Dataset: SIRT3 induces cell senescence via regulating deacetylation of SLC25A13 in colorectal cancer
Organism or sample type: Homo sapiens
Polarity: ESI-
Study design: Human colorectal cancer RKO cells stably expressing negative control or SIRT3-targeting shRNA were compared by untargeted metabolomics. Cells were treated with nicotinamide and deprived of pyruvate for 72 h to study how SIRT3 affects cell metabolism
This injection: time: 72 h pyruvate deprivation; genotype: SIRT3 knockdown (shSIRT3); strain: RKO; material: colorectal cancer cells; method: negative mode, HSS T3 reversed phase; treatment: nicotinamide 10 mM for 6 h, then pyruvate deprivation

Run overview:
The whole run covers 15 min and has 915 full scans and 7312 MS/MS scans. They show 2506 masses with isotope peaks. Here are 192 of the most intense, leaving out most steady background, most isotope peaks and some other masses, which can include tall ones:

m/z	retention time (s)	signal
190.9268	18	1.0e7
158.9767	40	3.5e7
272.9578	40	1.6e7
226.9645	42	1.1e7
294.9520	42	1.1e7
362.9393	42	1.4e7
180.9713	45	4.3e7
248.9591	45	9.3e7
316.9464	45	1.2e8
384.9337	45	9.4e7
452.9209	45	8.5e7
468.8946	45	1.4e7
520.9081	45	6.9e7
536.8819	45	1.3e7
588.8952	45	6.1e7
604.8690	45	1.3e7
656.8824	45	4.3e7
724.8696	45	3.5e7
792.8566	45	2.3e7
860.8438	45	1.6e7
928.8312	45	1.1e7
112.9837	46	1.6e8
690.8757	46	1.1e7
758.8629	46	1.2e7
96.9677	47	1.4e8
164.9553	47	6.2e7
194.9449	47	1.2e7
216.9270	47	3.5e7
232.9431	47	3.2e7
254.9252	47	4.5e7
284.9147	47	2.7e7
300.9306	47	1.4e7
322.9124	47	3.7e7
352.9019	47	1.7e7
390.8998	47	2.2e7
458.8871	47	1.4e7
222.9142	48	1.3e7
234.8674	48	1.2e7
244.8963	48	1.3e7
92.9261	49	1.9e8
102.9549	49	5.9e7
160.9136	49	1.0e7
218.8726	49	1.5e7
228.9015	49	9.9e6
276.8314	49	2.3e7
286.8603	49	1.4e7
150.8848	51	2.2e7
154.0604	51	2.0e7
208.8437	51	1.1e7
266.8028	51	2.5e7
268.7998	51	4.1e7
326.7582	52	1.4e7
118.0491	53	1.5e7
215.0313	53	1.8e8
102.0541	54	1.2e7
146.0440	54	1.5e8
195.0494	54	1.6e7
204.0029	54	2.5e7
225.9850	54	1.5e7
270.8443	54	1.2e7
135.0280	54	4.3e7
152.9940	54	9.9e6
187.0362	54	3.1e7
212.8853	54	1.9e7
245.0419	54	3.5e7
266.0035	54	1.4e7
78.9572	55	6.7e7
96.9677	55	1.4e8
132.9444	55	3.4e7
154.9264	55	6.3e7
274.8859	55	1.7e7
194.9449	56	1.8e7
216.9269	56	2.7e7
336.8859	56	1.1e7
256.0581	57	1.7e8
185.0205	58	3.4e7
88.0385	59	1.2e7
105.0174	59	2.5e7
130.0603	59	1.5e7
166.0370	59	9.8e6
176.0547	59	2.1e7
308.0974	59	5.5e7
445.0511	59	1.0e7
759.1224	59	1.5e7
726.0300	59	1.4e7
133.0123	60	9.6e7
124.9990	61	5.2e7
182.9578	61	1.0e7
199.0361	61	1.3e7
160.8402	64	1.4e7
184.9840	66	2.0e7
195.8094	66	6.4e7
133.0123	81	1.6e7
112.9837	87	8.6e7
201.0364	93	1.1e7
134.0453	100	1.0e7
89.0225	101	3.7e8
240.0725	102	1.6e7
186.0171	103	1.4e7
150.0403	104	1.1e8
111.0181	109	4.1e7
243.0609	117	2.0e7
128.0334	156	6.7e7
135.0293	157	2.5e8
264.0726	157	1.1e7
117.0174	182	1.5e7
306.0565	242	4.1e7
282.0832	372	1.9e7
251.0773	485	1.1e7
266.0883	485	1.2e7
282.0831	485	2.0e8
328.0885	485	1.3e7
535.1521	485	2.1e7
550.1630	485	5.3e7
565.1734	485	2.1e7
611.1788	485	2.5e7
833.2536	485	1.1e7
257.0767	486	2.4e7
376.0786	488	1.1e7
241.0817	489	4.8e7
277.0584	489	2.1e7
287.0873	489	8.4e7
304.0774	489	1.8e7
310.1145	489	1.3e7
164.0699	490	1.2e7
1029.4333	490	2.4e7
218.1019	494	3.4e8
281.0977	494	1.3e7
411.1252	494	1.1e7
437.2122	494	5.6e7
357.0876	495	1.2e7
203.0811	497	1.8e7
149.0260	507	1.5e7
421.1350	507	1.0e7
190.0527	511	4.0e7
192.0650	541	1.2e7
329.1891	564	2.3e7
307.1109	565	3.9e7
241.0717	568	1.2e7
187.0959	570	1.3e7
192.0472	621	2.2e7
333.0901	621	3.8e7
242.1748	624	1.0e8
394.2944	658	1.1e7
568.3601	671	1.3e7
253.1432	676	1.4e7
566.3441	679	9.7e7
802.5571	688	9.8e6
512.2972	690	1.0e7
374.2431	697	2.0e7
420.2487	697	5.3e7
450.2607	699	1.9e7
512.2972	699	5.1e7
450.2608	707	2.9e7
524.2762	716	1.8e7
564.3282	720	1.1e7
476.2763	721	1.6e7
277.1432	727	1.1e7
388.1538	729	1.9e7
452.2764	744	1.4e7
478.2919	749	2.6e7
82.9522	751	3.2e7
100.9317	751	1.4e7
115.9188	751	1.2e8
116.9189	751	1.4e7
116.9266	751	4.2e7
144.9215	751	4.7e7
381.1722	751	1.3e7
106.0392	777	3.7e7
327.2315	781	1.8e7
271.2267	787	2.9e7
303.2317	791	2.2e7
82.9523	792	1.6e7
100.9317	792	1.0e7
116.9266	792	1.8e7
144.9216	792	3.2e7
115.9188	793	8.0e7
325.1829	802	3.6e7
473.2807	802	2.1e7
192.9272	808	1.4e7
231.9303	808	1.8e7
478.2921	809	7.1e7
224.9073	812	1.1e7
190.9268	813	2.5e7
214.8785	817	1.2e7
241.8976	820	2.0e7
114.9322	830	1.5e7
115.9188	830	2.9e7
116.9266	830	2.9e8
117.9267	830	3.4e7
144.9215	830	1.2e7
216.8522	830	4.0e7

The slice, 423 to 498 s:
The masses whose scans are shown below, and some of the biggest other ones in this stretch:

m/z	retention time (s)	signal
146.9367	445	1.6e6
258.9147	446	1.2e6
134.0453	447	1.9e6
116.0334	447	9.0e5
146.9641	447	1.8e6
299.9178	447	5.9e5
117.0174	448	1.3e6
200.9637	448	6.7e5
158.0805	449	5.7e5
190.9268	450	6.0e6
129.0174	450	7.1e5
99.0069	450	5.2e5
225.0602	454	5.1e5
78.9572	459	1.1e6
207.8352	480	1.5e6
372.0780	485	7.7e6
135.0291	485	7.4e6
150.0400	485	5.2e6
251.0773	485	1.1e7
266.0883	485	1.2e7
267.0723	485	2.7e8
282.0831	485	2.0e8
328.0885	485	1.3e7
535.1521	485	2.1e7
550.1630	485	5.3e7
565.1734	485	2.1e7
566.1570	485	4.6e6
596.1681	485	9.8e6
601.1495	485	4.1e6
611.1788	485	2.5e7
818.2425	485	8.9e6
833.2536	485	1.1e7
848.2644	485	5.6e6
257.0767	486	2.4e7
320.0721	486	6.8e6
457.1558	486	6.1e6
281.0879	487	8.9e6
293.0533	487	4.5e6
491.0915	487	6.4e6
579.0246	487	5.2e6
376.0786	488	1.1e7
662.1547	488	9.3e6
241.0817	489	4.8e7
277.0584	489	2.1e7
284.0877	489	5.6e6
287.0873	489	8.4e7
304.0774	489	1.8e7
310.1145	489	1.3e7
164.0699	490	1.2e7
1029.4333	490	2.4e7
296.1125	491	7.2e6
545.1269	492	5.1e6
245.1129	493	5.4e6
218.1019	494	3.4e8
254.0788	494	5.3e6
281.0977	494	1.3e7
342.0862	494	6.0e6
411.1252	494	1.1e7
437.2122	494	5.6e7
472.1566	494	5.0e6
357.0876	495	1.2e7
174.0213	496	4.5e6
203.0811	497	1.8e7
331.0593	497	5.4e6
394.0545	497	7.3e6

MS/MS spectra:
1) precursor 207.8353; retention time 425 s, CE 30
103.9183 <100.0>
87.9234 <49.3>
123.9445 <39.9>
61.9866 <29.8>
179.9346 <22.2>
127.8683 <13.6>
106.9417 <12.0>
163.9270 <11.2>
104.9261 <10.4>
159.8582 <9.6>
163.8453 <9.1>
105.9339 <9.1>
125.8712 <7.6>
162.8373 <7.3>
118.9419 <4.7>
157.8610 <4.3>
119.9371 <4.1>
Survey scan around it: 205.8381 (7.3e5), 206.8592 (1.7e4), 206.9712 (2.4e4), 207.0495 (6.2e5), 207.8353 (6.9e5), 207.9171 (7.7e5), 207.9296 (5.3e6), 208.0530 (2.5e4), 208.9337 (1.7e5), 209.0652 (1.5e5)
Likely inorganic or metal-containing ion. The spectrum may be mixed.

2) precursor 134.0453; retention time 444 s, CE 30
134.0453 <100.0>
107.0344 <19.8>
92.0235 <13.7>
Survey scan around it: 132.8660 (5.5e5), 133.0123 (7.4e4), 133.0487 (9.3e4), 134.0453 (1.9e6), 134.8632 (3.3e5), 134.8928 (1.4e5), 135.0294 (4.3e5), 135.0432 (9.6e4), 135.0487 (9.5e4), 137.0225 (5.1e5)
Ion formula C4H8NO4-; adduct and structure open. This scan alone may not settle the call.

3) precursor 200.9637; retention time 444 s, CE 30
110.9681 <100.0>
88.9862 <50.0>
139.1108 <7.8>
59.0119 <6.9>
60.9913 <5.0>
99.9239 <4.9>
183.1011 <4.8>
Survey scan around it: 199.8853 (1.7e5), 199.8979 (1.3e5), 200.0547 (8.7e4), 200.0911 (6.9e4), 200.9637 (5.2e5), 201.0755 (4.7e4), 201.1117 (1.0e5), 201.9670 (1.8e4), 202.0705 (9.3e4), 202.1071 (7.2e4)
Likely inorganic or metal-containing ion.

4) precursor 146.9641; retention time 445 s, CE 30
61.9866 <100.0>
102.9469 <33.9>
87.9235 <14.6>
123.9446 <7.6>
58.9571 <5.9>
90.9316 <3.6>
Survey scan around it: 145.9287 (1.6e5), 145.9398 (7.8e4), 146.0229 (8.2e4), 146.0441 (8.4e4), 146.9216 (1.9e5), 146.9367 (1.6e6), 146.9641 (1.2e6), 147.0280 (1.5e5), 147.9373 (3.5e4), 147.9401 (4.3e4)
Likely inorganic or metal-containing ion. The spectrum may be mixed.

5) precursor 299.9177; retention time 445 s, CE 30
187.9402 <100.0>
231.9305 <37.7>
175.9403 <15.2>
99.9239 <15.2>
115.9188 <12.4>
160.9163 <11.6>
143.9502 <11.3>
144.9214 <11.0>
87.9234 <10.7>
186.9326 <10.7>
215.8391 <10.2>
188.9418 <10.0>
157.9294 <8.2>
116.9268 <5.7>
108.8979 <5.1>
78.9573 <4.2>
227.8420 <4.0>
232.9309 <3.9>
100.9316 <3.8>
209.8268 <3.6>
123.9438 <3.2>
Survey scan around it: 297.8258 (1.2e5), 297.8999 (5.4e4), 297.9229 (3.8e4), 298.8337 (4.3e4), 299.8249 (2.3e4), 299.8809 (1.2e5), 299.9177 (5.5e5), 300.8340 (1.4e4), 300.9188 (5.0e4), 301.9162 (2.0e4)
Likely inorganic or metal-containing ion.

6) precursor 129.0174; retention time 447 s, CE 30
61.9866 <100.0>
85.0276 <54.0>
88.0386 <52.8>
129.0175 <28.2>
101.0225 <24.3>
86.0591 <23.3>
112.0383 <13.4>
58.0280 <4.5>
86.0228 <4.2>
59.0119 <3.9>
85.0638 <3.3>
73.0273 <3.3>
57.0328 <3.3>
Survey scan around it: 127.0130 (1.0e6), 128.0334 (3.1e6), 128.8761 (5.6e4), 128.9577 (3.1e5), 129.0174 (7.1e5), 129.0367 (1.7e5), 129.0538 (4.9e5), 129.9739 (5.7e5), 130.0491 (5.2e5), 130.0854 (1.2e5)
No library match. No confident formula. Precursor loses CO2 to 85.0276. The spectrum may be mixed.

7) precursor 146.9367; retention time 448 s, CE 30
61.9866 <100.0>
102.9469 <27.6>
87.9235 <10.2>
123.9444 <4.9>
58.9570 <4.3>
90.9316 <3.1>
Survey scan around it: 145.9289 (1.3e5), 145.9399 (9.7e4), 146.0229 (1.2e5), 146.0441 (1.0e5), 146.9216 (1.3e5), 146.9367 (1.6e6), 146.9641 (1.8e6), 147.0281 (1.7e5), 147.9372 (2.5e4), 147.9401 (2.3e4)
Likely inorganic or metal-containing ion. The spectrum may be mixed.

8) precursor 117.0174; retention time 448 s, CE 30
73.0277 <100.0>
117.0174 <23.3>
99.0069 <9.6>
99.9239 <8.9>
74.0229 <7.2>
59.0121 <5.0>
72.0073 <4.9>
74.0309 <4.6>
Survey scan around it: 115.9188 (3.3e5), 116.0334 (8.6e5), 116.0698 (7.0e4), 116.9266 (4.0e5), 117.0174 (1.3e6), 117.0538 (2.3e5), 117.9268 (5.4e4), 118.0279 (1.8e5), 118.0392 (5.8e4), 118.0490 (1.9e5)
Likely inorganic or metal-containing ion. This scan alone may not settle the call.

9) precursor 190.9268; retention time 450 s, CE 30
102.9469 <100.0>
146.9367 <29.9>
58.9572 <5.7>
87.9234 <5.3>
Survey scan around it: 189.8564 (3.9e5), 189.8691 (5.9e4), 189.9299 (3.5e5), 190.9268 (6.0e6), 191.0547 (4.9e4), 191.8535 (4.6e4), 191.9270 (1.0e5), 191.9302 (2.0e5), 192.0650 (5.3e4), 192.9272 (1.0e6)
Likely inorganic or metal-containing ion.

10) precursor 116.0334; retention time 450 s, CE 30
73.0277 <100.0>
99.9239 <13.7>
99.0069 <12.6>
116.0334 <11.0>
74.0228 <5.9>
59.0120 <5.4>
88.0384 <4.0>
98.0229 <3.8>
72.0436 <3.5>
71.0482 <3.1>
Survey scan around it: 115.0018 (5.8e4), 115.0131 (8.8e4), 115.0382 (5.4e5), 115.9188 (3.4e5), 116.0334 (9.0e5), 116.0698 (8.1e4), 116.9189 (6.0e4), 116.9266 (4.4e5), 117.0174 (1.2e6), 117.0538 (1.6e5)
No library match. No confident formula. Precursor loses NH3 to 99.0069, HNCO to 73.0277.

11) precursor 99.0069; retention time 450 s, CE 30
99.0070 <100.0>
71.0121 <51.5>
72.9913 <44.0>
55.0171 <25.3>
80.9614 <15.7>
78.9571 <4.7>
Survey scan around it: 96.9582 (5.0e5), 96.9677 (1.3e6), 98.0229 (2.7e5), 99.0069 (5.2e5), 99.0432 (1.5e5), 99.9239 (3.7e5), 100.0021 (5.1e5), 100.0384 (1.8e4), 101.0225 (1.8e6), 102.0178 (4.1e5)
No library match. No confident formula. Precursor loses CO to 71.0121, CO2 to 55.0171.

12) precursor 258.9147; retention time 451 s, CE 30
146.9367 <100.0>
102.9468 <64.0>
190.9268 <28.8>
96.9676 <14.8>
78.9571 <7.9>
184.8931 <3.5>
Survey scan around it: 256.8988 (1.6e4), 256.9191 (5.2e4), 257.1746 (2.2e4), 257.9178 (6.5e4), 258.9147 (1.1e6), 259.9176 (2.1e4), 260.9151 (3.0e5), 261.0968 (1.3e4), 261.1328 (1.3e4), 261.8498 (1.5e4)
Likely inorganic or metal-containing ion.

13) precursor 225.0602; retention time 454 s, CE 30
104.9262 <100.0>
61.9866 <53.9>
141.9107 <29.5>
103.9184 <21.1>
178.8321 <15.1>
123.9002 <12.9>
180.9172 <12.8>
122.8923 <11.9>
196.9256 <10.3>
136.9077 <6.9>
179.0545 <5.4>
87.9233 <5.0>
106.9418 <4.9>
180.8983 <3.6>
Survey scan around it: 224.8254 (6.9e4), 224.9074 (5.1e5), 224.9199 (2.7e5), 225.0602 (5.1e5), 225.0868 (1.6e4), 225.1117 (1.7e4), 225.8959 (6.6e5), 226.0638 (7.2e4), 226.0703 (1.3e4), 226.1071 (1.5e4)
Likely inorganic or metal-containing ion. The spectrum may be mixed.

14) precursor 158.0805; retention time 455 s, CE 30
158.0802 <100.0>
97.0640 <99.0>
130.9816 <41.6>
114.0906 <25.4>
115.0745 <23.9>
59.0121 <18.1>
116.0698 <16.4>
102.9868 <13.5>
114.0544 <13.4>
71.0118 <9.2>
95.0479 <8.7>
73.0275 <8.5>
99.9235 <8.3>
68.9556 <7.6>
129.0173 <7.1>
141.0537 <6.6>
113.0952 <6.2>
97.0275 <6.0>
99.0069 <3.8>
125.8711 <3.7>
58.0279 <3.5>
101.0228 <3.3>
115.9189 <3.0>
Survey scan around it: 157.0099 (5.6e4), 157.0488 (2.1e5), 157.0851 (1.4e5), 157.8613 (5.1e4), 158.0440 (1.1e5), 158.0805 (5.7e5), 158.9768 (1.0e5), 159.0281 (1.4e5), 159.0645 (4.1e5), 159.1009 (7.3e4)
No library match. No confident formula. Precursor loses C2H2O to 116.0698, HNCO to 115.0745, CO2 to 114.0906.

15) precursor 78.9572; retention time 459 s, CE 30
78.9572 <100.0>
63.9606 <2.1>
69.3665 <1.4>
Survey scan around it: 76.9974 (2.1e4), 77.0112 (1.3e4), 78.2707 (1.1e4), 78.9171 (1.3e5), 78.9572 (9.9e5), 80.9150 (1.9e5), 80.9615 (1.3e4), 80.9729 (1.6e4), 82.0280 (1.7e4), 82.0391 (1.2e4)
Likely inorganic or metal-containing ion. This scan alone may not settle the call.

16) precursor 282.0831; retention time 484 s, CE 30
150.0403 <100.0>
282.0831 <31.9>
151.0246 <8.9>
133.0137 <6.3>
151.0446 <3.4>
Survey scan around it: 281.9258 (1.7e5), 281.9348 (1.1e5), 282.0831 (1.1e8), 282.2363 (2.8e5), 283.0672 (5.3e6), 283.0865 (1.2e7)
Ion formula C10H12N5O5-; adduct and structure open. Likely class: Purine nucleosides.

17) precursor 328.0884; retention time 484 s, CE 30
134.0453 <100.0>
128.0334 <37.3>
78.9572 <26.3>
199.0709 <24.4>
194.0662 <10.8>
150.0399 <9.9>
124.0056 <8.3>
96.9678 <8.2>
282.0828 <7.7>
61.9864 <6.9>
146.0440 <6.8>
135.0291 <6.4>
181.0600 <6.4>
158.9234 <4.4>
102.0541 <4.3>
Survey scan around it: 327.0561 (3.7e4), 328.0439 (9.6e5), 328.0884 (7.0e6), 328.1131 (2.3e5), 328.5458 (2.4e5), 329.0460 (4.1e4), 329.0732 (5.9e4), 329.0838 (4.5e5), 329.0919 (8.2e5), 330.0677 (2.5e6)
Appears at about the same time as scan 16, and together they fit one molecule, C10H13N5O5, as [M-H]- there and [M+HCOO]- here. So this ion is probably C11H14N5O7-.

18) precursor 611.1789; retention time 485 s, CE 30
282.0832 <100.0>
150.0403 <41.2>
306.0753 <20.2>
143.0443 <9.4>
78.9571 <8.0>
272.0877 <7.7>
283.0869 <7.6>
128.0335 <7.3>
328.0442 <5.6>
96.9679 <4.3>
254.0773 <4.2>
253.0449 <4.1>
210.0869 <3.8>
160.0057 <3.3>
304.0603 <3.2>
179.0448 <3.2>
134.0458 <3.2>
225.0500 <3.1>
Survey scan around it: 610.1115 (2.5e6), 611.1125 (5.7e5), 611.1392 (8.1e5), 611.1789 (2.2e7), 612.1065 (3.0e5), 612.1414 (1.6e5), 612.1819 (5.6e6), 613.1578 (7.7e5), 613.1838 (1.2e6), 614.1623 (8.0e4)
Ion formula C21H27N10O12-; adduct and structure open. This ion alone may not settle the call.

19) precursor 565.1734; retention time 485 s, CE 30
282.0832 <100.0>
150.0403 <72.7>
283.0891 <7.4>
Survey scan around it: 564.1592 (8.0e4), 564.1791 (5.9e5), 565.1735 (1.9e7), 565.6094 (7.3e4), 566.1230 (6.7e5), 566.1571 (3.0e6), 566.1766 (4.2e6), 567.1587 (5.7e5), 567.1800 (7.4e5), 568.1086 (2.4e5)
Appears at about the same time as scan 16, and the two masses fit one molecule, C10H13N5O5, as [M-H]- there and [2M-H]- here. So this ion is probably C20H25N10O10-.

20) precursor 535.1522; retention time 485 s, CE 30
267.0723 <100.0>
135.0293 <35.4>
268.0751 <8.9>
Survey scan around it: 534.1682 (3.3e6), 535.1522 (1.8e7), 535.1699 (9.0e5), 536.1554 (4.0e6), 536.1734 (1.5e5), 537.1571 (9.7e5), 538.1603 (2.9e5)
Ion formula C20H23N8O10-; adduct and structure open. Likely class: Purine nucleosides.

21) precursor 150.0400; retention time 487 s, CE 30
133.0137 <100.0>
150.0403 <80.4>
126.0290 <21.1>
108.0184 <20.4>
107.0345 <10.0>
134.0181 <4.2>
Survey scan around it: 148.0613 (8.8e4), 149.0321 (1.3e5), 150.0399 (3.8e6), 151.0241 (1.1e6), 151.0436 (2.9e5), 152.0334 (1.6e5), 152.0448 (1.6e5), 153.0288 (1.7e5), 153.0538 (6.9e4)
Appears at about the same time as scan 16, whose fragments include this mass, so it may be a piece broken off in the ion source. Going by this scan only: Ion formula C4H8NO5-; adduct and structure open. May be an in-source fragment.

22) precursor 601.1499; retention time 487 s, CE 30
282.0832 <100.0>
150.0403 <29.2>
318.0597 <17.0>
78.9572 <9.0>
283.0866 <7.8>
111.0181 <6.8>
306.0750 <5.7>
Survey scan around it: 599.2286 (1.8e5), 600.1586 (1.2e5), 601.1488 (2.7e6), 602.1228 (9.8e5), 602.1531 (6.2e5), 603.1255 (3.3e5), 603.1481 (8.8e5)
Comes out with scan 18, and the two masses fit one molecule, C20H26N10O10, as [M+HCOO]- there and [M+Cl]- here. The ion is then C20H26ClN10O10-.

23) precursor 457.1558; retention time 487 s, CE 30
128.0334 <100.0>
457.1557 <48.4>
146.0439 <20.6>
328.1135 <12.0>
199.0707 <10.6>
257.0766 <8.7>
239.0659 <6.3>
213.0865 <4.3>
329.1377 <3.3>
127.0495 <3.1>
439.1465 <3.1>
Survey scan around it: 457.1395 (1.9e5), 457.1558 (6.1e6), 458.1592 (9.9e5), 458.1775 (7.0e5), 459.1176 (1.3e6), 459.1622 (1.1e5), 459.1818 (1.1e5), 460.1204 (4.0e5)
Ion C18H25N4O10-, likely [M-H]- of C18H26N4O10; structure open. Likely class: Polypeptides.
Ranked candidates for C18H26N4O10 [M-H]-:
CC(NC(=O)C1CCC(=O)N1)C(=O)NC(CCC(=O)O)C(=O)NC(CCC(=O)O)C(=O)O (in silico) (0.20)
not listed (0.80)

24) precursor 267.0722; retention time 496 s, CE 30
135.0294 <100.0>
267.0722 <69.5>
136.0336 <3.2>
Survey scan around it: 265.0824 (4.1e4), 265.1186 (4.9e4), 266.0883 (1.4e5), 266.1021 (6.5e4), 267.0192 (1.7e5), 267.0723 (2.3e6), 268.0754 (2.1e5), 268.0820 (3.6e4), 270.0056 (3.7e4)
[M-H]- of C10H12N4O5, probably Inosine, O=c1nc[nH]c2c1ncn2C1OC(CO)C(O)C1O. Likely class: Purine nucleosides.
Ranked candidates for C10H12N4O5 [M-H]-:
Inosine, O=c1nc[nH]c2c1ncn2C1OC(CO)C(O)C1O (0.74)
Allopurinol riboside, OCC1OC(n2ncc3c(O)ncnc32)C(O)C1O (0.08)
2-(hydroxymethyl)-5-(7H-purin-6-yloxy)oxolane-3,4-diol, OCC1OC(Oc2ncnc3nc[nH]c23)C(O)C1O (0.03)
not listed (0.15)

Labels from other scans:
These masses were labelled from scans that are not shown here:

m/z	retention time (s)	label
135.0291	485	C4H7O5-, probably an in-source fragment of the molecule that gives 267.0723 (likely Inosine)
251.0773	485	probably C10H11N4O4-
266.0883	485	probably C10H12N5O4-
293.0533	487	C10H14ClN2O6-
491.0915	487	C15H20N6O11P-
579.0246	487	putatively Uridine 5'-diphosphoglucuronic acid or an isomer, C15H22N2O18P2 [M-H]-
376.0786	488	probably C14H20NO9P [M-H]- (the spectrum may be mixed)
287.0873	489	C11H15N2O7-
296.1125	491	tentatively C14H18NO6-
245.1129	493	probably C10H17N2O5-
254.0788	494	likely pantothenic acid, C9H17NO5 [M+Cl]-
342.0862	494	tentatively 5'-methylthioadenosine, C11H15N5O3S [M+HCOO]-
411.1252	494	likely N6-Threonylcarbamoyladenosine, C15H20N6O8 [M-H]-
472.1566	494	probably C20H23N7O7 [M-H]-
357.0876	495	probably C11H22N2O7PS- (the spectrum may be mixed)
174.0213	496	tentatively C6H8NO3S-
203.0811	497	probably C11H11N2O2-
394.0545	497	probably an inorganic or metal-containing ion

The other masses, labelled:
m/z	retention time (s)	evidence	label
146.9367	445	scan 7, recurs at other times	probably an inorganic or metal-containing ion (perhaps background, or a peak's tail)
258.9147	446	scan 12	probably an inorganic or metal-containing ion
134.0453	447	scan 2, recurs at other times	probably C4H8NO4- (perhaps background, or a peak's tail)
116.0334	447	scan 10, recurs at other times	not assigned (perhaps background, or a peak's tail)
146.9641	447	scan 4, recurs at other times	probably an inorganic or metal-containing ion (perhaps background, or a peak's tail)
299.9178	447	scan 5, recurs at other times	probably an inorganic or metal-containing ion (perhaps background, or a peak's tail)
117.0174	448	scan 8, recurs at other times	probably an inorganic or metal-containing ion (perhaps background, or a peak's tail)
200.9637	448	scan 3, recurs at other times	probably an inorganic or metal-containing ion (perhaps background, or a peak's tail)
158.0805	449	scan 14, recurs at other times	not assigned (perhaps background, or a peak's tail)
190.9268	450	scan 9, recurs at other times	probably an inorganic or metal-containing ion (perhaps background, or a peak's tail)
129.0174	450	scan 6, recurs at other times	not assigned (perhaps background, or a peak's tail)
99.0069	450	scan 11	not assigned
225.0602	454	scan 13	probably an inorganic or metal-containing ion
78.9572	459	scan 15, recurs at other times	probably an inorganic or metal-containing ion (perhaps background, or a peak's tail)
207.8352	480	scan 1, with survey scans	probably an isotope peak of 205.8381
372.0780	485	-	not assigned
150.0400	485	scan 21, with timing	C4H8NO5-, probably an in-source fragment of the molecule that gives 282.0831 (C10H13N5O5)
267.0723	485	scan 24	likely Inosine, C10H12N4O5 [M-H]-
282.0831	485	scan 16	C10H12N5O5-, which with 328.0885, 565.1734 and 150.0400 fits [M-H]- of C10H13N5O5
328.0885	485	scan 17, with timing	probably [M+HCOO]- of the molecule that gives 282.0831 (C10H13N5O5)
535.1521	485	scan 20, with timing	probably [2M-H]- of the molecule that gives 267.0723 (likely Inosine)
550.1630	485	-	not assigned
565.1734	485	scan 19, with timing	probably [2M-H]- of the molecule that gives 282.0831 (C10H13N5O5)
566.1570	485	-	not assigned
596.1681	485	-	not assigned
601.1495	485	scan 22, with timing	probably [M+Cl]- of the molecule that gives 611.1788 (C20H26N10O10)
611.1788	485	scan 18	probably C21H27N10O12-, which with 601.1495 fits [M+HCOO]- of C20H26N10O10
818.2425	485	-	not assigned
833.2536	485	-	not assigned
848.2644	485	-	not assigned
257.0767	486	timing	probably [M-H]- of the molecule that gives 293.0533 (C10H14N2O6)
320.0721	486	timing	probably [M+NO3]- of the molecule that gives 293.0533 (C10H14N2O6)
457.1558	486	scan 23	probably C18H26N4O10 [M-H]-
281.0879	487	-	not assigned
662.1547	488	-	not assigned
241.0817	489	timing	probably [M-H]- of the molecule that gives 287.0873 (C10H14N2O5)
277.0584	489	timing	probably [M+Cl]- of the molecule that gives 287.0873 (C10H14N2O5)
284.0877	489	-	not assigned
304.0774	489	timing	probably [M+NO3]- of the molecule that gives 287.0873 (C10H14N2O5)
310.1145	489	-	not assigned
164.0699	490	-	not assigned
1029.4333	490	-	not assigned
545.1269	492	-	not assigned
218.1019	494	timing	probably [M-H]- of the molecule that gives 254.0788 (likely pantothenic acid)
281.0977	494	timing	probably [M+NO3]- of the molecule that gives 254.0788 (likely pantothenic acid)
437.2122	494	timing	probably [2M-H]- of the molecule that gives 254.0788 (likely pantothenic acid)
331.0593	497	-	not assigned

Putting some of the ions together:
- At 485 s, 3 masses probably come from one molecule, likely Inosine (C10H12N4O5): 267.0723 [M-H]-, 535.1521 [2M-H]- and 135.0291 fragment.
- At 485 s, 4 masses probably come from one molecule, C10H13N5O5: 282.0831 [M-H]-, 328.0885 [M+HCOO]-, 565.1734 [2M-H]- and 150.0400 fragment.
- At 485 s, 2 masses probably come from one molecule, C20H26N10O10: 611.1788 [M+HCOO]- and 601.1495 [M+Cl]-.
- At 487 s, 3 masses probably come from one molecule, C10H14N2O6: 293.0533 [M+Cl]-, 257.0767 [M-H]- and 320.0721 [M+NO3]-.
- At 489 s, 4 masses probably come from one molecule, C10H14N2O5: 287.0873 [M+HCOO]-, 241.0817 [M-H]-, 277.0584 [M+Cl]- and 304.0774 [M+NO3]-.
- At 494 s, 4 masses probably come from one molecule, likely pantothenic acid (C9H17NO5): 254.0788 [M+Cl]-, 218.1019 [M-H]-, 281.0977 [M+NO3]- and 437.2122 [2M-H]-.